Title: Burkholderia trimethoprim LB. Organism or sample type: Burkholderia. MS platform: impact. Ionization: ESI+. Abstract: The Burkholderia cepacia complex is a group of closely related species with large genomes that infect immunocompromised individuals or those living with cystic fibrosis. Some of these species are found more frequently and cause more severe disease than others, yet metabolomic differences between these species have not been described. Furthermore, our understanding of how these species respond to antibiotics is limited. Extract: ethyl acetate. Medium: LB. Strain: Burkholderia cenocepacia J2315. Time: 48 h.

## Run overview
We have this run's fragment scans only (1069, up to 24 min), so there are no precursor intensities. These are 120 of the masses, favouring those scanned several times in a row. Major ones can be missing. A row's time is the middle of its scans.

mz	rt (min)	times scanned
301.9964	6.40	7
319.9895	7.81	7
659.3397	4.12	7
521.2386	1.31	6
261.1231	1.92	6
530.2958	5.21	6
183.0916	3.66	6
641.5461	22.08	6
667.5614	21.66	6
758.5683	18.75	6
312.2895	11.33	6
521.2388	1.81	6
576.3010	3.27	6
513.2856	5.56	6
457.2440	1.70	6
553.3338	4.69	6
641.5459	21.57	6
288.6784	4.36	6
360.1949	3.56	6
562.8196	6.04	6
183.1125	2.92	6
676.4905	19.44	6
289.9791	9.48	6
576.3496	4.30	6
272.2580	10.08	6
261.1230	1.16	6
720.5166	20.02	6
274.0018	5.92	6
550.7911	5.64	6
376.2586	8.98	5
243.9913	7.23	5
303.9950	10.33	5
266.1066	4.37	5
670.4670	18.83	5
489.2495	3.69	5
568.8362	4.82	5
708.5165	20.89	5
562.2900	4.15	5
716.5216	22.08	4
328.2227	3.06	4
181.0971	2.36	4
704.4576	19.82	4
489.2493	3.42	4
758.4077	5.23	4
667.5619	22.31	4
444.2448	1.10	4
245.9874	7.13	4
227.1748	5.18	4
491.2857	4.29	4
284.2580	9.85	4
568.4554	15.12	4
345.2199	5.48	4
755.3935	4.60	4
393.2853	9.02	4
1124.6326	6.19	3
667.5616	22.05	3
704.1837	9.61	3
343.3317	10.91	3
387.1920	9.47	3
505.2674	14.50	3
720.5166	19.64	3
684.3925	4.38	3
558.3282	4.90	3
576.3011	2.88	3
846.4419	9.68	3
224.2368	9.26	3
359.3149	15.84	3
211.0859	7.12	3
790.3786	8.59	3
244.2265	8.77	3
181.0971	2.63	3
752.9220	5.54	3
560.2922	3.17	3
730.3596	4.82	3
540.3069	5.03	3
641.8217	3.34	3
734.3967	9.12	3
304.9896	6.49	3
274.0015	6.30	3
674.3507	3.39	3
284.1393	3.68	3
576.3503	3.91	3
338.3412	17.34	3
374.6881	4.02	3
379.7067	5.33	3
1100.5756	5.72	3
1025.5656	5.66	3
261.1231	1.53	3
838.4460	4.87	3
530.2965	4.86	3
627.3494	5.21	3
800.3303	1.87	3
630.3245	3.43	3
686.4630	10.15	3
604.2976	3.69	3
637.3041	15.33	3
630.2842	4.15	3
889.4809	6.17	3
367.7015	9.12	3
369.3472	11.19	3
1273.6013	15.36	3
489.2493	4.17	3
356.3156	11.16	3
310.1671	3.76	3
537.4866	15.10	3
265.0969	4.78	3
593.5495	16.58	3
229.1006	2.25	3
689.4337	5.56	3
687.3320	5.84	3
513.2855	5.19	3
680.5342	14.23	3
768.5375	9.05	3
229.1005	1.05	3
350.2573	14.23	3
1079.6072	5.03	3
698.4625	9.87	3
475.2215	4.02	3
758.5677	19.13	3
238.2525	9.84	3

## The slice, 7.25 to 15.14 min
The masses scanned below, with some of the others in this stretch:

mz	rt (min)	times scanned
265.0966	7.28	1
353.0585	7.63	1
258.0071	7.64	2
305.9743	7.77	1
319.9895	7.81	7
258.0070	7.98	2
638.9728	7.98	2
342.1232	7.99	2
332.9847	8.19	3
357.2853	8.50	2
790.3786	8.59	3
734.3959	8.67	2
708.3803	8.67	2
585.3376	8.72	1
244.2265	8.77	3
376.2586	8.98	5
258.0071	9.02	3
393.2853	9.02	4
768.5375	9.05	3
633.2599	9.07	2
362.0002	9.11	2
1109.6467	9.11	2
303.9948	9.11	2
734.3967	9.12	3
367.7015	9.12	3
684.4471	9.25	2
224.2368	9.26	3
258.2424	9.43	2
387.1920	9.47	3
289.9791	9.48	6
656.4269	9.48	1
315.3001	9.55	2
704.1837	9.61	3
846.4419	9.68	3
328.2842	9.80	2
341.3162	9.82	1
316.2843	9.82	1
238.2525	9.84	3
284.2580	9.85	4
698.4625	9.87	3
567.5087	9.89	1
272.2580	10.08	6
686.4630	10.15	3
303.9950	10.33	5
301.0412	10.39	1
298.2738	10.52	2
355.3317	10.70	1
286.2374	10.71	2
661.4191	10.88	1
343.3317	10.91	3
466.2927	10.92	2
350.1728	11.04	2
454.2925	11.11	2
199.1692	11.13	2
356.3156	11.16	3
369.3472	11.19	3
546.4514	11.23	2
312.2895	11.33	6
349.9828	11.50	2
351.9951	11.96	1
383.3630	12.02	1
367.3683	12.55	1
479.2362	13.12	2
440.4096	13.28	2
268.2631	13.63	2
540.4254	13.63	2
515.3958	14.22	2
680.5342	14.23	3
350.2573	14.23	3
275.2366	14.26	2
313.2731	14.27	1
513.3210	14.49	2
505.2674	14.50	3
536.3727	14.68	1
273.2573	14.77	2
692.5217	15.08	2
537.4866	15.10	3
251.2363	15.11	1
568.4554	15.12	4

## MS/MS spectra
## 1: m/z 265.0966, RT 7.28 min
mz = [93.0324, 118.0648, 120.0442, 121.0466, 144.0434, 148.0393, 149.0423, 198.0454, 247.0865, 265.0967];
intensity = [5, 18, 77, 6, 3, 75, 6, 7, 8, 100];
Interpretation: C16H13N2O2+; most likely C16H12N2O2 as [M+H]+. No structure assigned.
Ranked candidates for C16H12N2O2 [M+H]+: O=C1Nc2ccccc2C(=O)N2c3ccccc3CC12 (0.45) | 2-hydroxy-2-(1H-indol-3-yl)-1H-indol-3-one, O=C1c2ccccc2NC1(O)c1c[nH]c2ccccc12 (0.04) | something else (0.51)
Annotated peaks: 93.0324 C6H5O+ (loss of C10H8N2O) | 118.0648 C8H8N+ (loss of C8H5NO2) | 120.0442 C7H6NO+ (loss of C9H7NO) | 144.0434 C9H6NO+ (loss of C7H7NO) | 148.0393 C8H6NO2+ (loss of C8H7N) | 247.0865 C16H11N2O+ (loss of H2O) | 265.0967 C16H13N2O2+ (precursor)

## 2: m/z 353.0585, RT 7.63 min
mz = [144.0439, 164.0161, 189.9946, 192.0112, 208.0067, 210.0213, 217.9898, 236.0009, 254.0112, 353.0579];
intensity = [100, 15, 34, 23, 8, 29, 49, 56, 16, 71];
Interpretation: C18H13N2O4S+; most likely C18H12N2O4S as [M+H]+. No structure assigned. Class: Indoles and derivatives.
Annotated peaks: 144.0439 C9H6NO+ | 164.0161 C8H6NOS+ (loss of C10H7NO3) | 192.0112 C9H6NO2S+ (loss of C9H7NO2) | 208.0067 C9H6NO3S+ (loss of C9H7NO) | 210.0213 C9H8NO3S+ (loss of C9H5NO) | 236.0009 C10H6NO4S+ (loss of C8H7N) | 353.0579 C18H13N2O4S+ (precursor)

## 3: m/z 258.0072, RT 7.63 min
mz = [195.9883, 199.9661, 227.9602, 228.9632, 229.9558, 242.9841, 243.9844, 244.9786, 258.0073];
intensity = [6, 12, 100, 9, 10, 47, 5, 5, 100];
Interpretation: C10H12NOS3+; most likely C10H11NOS3 as [M+H]+. No structure assigned. Class: Benzothiazoles.
Ranked candidates for C10H11NOS3 [M+H]+: CSc1cc(O)c(SC)c2sc(C)nc12 (in silico) (0.09) | COc1cc(SC)c2nc(SC)sc2c1 (in silico) (0.09) | something else (0.82)
Annotated peaks: 195.9883 C8H6NOS2+ (loss of C2H6S) | 199.9661 C7H6NS3+ (loss of C3H6O) | 227.9602 C8H6NOS3+ (loss of C2H6) | 242.9841 C9H9NOS3+• | 258.0073 C10H12NOS3+ (precursor)

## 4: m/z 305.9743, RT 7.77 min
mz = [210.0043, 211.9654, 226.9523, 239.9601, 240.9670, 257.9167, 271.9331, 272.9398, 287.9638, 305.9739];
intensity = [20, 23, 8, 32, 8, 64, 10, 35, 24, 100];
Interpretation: Reads as inorganic or metal-containing ion.

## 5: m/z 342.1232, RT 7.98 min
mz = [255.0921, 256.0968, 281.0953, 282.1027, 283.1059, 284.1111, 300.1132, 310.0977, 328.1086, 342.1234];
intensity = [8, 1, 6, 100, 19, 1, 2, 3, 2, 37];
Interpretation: [M+H]+ of C21H15N3O2; a weak lead is COC(=O)c1cc2c([nH]c3ccccc32)c(-c2c[nH]c3ccccc23)n1 or something close to it.
Ranked candidates for C21H15N3O2 [M+H]+: COC(=O)c1cc2c([nH]c3ccccc32)c(-c2c[nH]c3ccccc23)n1 (0.27) | COC(=O)c1cc2c([nH]c3ccccc32)c(-c2cc3ccccc3[nH]2)n1 (0.17) | something else (0.56)
Annotated peaks: 255.0921 C18H11N2+ (loss of C3H5NO2) | 282.1027 C19H12N3+ (loss of C2H4O2) | 342.1234 C21H16N3O2+ (precursor)

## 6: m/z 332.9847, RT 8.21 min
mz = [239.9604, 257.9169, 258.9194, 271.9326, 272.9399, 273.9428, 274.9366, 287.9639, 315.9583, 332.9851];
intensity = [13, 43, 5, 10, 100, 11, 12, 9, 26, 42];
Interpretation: Reads as inorganic or metal-containing ion.

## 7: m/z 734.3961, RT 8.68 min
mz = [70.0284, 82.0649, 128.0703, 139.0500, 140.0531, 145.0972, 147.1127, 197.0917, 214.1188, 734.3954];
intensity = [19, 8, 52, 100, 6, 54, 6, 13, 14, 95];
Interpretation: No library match. No formula scored well. Small ions: 147.1127 C6H15N2O2+, 145.0972 C6H13N2O2+, 139.0500 C6H7N2O2+, 128.0703 C6H10NO2+, 82.0649 C5H8N+, 70.0284 C3H4NO+.

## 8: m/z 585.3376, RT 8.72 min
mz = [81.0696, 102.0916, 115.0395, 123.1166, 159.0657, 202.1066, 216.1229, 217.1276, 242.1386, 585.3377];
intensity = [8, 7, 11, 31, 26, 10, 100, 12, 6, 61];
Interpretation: Tentative composition C29H49N2O10+.
Annotated peaks: 81.0696 C6H9+ | 102.0916 C5H12NO+ | 115.0395 C5H7O3+ | 123.1166 C9H15+ | 159.0657 C7H11O4+ | 202.1066 C9H16NO4+ | 216.1229 C10H18NO4+ | 242.1386 C12H20NO4+ | 585.3377 C29H49N2O10+ (precursor)

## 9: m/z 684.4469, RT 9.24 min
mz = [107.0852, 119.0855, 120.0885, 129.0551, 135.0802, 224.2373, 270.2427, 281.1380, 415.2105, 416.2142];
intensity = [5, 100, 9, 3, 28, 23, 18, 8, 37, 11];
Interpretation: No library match. No formula scored well. Small ions: 135.0802 C9H11O+, 119.0855 C9H11+, 107.0852 C8H11+.

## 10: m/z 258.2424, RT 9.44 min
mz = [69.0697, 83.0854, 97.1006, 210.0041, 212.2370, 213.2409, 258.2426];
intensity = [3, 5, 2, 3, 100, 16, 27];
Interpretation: C15H32NO2+; most likely C15H31NO2 as [M+H]+. No structure assigned.
Ranked candidates for C15H31NO2 [M+H]+: 2-aminopentadecanoic acid, CCCCCCCCCCCCCC(N)C(=O)O (0.14) | something else (0.86)
Annotated peaks: 83.0854 C6H11+ (loss of C9H21NO2) | 212.2370 C14H30N+ (loss of CH2O2) | 258.2426 C15H32NO2+ (precursor)

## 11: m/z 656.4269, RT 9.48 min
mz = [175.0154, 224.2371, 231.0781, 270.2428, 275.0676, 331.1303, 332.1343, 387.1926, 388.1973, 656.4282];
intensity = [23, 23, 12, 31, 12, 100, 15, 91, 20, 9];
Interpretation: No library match. Ranked ion formulas (unconfirmed): C35H63NO8P+, score 0.59. Top candidate: [M+H]+ of C35H62NO8P. If C35H63NO8P+: assigned product ions: 387.1926 C19H32O6P+, 331.1303 C15H24O6P+, 275.0676 C11H16O6P+, 270.2428 C16H32NO2+, 231.0781 C10H16O4P+, 224.2371 C15H30N+, 175.0154 C6H8O4P+.

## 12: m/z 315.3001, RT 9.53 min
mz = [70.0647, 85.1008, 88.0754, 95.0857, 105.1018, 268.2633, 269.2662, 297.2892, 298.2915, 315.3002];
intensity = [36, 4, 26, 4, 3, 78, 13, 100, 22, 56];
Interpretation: C18H39N2O2+; most likely C18H38N2O2 as [M+H]+. No structure assigned.
Annotated peaks: 70.0647 C4H8N+ | 85.1008 C6H13+ | 88.0754 C4H10NO+ | 95.0857 C7H11+ | 268.2633 C17H34NO+ (loss of CH5NO) | 297.2892 C18H37N2O+ (loss of H2O) | 315.3002 C18H39N2O2+ (precursor)

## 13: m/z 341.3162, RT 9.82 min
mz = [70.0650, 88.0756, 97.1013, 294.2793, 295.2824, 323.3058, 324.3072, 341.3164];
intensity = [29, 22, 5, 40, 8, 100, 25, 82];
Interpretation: C20H41N2O2+; most likely C20H40N2O2 as [M+H]+. No structure assigned.
Annotated peaks: 70.0650 C4H8N+ | 88.0756 C4H10NO+ | 97.1013 C7H13+ | 294.2793 C19H36NO+ (loss of CH5NO) | 323.3058 C20H39N2O+ (loss of H2O) | 341.3164 C20H41N2O2+ (precursor)

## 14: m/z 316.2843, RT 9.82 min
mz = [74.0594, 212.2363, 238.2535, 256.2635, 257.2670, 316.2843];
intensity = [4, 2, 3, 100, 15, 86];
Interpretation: C18H38NO3+; most likely C18H37NO3 as [M+H]+. No structure assigned.
Annotated peaks: 256.2635 C16H34NO+ (loss of C2H4O2) | 316.2843 C18H38NO3+ (precursor)

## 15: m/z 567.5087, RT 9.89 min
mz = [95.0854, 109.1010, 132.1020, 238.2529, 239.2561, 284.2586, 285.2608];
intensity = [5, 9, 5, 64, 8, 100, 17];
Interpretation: Tentative composition C34H67N2O4+.
Annotated peaks: 95.0854 C7H11+ | 109.1010 C8H13+ | 132.1020 C6H14NO2+ | 238.2529 C16H32N+ | 284.2586 C17H34NO2+

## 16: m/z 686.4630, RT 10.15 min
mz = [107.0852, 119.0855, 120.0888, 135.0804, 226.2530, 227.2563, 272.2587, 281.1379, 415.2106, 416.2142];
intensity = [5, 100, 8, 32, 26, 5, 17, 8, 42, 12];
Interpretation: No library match. No formula scored well. Small ions: 135.0804 C9H11O+, 119.0855 C9H11+.

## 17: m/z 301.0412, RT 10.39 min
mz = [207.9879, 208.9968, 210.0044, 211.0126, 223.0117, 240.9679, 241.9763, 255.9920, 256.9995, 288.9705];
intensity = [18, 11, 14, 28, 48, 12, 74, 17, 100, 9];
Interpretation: Probably not a sample metabolite as such: iron adduct ion, FeC8H21O6S+.

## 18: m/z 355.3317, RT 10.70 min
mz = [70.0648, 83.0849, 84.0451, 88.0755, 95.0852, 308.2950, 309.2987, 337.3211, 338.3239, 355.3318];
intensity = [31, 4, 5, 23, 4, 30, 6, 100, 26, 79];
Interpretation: C21H43N2O2+; most likely C21H42N2O2 as [M+H]+. No structure assigned.
Annotated peaks: 70.0648 C4H8N+ | 83.0849 C6H11+ | 84.0451 C4H6NO+ | 88.0755 C4H10NO+ | 95.0852 C7H11+ | 308.2950 C20H38NO+ (loss of CH5NO) | 337.3211 C21H41N2O+ (loss of H2O) | 355.3318 C21H43N2O2+ (precursor)

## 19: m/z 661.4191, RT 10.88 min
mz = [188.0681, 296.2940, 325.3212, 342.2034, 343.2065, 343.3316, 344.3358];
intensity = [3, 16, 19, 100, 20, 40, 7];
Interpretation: The ion is C38H58N2NaO6+. Class: Carboxylic acids and derivatives.
Annotated peaks: 296.2940 C19H38NO+ | 325.3212 C20H41N2O+ | 342.2034 C19H29NNaO3+ | 343.3316 C20H43N2O2+

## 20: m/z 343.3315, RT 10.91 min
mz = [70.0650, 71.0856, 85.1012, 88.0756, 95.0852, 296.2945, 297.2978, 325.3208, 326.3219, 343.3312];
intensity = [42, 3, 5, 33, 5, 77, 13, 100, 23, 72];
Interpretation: The ion is C20H43N2O2+.
Annotated peaks: 70.0650 C4H8N+ | 85.1012 C6H13+ | 88.0756 C4H10NO+ | 95.0852 C7H11+ | 296.2945 C19H38NO+ (loss of CH5NO) | 325.3208 C20H41N2O+ (loss of H2O) | 343.3312 C20H43N2O2+ (precursor)

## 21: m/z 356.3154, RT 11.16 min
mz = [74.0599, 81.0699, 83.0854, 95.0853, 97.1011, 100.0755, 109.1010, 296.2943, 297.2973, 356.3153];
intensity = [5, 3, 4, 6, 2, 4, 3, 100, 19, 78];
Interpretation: C21H42NO3+; most likely C21H41NO3 as [M+H]+. No structure assigned.
Annotated peaks: 74.0599 C3H8NO+ | 95.0853 C7H11+ | 296.2943 C19H38NO+ (loss of C2H4O2) | 356.3153 C21H42NO3+ (precursor)

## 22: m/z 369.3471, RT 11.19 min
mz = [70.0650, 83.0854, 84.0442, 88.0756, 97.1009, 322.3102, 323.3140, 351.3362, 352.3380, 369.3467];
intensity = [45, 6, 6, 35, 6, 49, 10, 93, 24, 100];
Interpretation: C22H45N2O2+; most likely C22H44N2O2 as [M+H]+. No structure assigned.
Annotated peaks: 70.0650 C4H8N+ | 83.0854 C6H11+ | 84.0442 C4H6NO+ | 88.0756 C4H10NO+ | 97.1009 C7H13+ | 322.3102 C21H40NO+ (loss of CH5NO) | 351.3362 C22H43N2O+ (loss of H2O) | 369.3467 C22H45N2O2+ (precursor)

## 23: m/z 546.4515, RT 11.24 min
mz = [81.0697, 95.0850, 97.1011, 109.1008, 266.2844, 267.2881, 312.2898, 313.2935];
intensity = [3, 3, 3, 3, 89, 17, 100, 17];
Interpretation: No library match. Ranked ion formulas (unconfirmed): C34H60NO4+, score 0.81. If C34H60NO4+: fragments: 312.2898 C19H38NO2+, 266.2844 C18H36N+.

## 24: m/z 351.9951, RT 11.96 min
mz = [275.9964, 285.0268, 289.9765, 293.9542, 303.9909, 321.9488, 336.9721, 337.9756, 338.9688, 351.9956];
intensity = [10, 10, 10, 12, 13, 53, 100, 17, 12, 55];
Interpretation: Reads as inorganic or metal-containing ion.

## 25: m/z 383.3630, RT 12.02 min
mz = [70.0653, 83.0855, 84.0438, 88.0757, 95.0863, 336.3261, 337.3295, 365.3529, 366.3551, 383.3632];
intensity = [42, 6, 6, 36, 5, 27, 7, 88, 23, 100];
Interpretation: C23H47N2O2+; most likely C23H46N2O2 as [M+H]+. No structure assigned.
Annotated peaks: 70.0653 C4H8N+ | 83.0855 C6H11+ | 84.0438 C4H6NO+ | 88.0757 C4H10NO+ | 95.0863 C7H11+ | 336.3261 C22H42NO+ (loss of CH5NO) | 365.3529 C23H45N2O+ (loss of H2O) | 383.3632 C23H47N2O2+ (precursor)

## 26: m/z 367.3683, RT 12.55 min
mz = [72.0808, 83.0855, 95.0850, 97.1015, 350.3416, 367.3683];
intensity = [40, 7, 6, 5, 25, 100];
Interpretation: Lipid FA 19:1 amide of putrescine (C23H46N2O, [M+H]+); chains and positions are not fixed.
Annotated peaks: 72.0808 C4H10N+ | 83.0855 C6H11+ | 95.0850 C7H11+ | 97.1015 C7H13+ | 350.3416 C23H44NO+ (loss of NH3) | 367.3683 C23H47N2O+ (precursor)

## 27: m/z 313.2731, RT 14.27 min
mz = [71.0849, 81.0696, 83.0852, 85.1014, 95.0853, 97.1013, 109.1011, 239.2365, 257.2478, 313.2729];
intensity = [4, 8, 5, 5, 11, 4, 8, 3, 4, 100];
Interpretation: The ion is C19H37O3+.
Annotated peaks: 71.0849 C5H11+ | 81.0696 C6H9+ | 83.0852 C6H11+ | 85.1014 C6H13+ | 95.0853 C7H11+ | 97.1013 C7H13+ | 109.1011 C8H13+ | 239.2365 C16H31O+ (loss of C3H6O2) | 257.2478 C16H33O2+ (loss of C3H4O) | 313.2729 C19H37O3+ (precursor)

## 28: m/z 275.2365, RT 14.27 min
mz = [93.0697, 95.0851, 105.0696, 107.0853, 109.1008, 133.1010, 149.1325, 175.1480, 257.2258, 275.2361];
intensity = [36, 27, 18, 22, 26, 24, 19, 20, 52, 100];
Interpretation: The ion is C19H31O+.
Annotated peaks: 93.0697 C7H9+ (loss of C12H22O) | 95.0851 C7H11+ (loss of C12H20O) | 105.0696 C8H9+ (loss of C11H22O) | 107.0853 C8H11+ (loss of C11H20O) | 109.1008 C8H13+ (loss of C11H18O) | 133.1010 C10H13+ (loss of C9H18O) | 149.1325 C11H17+ (loss of C8H14O) | 175.1480 C13H19+ (loss of C6H12O) | 257.2258 C19H29+ (loss of H2O) | 275.2361 C19H31O+ (precursor)

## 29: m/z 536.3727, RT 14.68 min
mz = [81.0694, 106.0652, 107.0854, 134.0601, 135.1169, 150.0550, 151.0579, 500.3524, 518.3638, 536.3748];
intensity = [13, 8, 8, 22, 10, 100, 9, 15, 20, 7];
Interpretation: Formula only (level 4): ion C34H50NO4+; adduct uncertain.
Annotated peaks: 81.0694 C6H9+ | 106.0652 C7H8N+ | 107.0854 C8H11+ | 134.0601 C8H8NO+ | 135.1169 C10H15+ | 150.0550 C8H8NO2+ | 500.3524 C34H46NO2+ (loss of 2 H2O) | 518.3638 C34H48NO3+ (loss of H2O) | 536.3748 C34H50NO4+ (precursor)

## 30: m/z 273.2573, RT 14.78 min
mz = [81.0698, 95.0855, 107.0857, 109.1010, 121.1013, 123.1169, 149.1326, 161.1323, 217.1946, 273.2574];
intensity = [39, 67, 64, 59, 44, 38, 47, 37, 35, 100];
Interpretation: The ion is C20H33+.
Annotated peaks: 81.0698 C6H9+ (loss of C14H24) | 95.0855 C7H11+ (loss of C13H22) | 107.0857 C8H11+ (loss of C12H22) | 109.1010 C8H13+ (loss of C12H20) | 121.1013 C9H13+ (loss of C11H20) | 123.1169 C9H15+ (loss of C11H18) | 149.1326 C11H17+ (loss of C9H16) | 161.1323 C12H17+ (loss of C8H16) | 217.1946 C16H25+ (loss of C4H8) | 273.2574 C20H33+ (precursor)

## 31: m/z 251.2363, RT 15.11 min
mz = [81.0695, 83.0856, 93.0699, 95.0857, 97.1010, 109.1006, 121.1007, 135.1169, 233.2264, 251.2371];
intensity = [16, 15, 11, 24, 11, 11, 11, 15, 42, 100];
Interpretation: The ion is C17H31O+.
Annotated peaks: 81.0695 C6H9+ (loss of C11H22O) | 83.0856 C6H11+ (loss of C11H20O) | 93.0699 C7H9+ (loss of C10H22O) | 95.0857 C7H11+ (loss of C10H20O) | 97.1010 C7H13+ (loss of C10H18O) | 109.1006 C8H13+ (loss of C9H18O) | 121.1007 C9H13+ (loss of C8H18O) | 135.1169 C10H15+ (loss of C7H16O) | 233.2264 C17H29+ (loss of H2O) | 251.2371 C17H31O+ (precursor)

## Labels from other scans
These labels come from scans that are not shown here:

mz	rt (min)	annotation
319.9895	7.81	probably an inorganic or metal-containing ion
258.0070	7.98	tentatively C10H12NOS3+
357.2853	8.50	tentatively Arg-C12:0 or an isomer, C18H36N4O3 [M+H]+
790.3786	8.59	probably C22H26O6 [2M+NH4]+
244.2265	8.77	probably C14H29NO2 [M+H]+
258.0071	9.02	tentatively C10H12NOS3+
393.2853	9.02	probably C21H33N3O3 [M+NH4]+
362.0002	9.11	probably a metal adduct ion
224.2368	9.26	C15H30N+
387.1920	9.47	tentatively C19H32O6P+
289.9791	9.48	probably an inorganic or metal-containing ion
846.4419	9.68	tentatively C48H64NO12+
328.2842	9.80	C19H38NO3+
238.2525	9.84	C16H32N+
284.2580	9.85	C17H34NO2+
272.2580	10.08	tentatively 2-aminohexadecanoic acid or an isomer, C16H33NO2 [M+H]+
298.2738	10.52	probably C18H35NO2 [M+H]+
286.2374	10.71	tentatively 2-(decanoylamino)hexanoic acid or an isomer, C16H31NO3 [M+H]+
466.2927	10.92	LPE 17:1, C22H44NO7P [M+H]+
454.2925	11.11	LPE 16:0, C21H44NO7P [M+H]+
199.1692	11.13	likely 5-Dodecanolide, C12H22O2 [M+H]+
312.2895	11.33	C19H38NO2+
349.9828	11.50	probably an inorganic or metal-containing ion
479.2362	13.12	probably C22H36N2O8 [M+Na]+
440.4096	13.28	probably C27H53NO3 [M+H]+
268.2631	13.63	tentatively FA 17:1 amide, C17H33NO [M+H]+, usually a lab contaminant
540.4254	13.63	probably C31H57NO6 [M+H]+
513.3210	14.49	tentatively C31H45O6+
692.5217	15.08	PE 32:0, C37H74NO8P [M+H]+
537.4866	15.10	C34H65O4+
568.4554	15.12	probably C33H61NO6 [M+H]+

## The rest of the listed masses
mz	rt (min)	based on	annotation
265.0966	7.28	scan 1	probably C16H12N2O2 [M+H]+
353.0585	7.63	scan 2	probably C18H12N2O4S [M+H]+
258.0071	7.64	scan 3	probably C10H11NOS3 [M+H]+
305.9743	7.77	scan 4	probably an inorganic or metal-containing ion
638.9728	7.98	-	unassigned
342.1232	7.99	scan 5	tentatively COC(=O)c1cc2c([nH]c3ccccc32)c(-c2c[nH]c3ccccc23)n1 or an isomer, C21H15N3O2 [M+H]+
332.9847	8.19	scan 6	probably an inorganic or metal-containing ion
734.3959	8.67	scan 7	unassigned
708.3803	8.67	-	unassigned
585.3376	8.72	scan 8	tentatively C29H49N2O10+
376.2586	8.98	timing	probably [M+H]+ of the molecule that gives 393.2853 (C21H33N3O3)
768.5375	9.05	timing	probably [2M+NH4]+ of the molecule that gives 393.2853 (C21H33N3O3)
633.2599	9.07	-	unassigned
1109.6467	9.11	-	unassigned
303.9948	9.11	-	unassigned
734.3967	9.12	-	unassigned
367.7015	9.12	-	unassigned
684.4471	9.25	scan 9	unassigned
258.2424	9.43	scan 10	probably C15H31NO2 [M+H]+
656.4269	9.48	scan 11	unassigned
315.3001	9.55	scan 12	probably C18H38N2O2 [M+H]+
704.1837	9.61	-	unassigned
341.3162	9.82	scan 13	probably C20H40N2O2 [M+H]+
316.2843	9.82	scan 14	probably C18H37NO3 [M+H]+
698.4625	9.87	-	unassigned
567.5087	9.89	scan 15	tentatively C34H67N2O4+
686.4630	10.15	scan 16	unassigned
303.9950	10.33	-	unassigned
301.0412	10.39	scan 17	probably an iron adduct ion
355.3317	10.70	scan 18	probably C21H42N2O2 [M+H]+
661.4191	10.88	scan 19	C38H58N2NaO6+
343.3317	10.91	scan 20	C20H43N2O2+
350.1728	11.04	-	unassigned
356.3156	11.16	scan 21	probably C21H41NO3 [M+H]+
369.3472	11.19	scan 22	probably C22H44N2O2 [M+H]+
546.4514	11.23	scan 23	unassigned
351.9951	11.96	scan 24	probably an inorganic or metal-containing ion
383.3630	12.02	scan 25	probably C23H46N2O2 [M+H]+
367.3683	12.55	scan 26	FA 19:1 amide of putrescine, C23H46N2O [M+H]+
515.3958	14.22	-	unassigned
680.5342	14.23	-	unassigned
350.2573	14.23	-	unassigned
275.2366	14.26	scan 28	C19H31O+
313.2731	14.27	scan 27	C19H37O3+
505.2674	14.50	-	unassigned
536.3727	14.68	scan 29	C34H50NO4+
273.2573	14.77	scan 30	C20H33+
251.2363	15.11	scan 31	C17H31O+

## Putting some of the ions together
- At 9.02 min, 3 masses probably come from one molecule, C21H33N3O3: 393.2853 [M+NH4]+, 376.2586 [M+H]+ and 768.5375 [2M+NH4]+.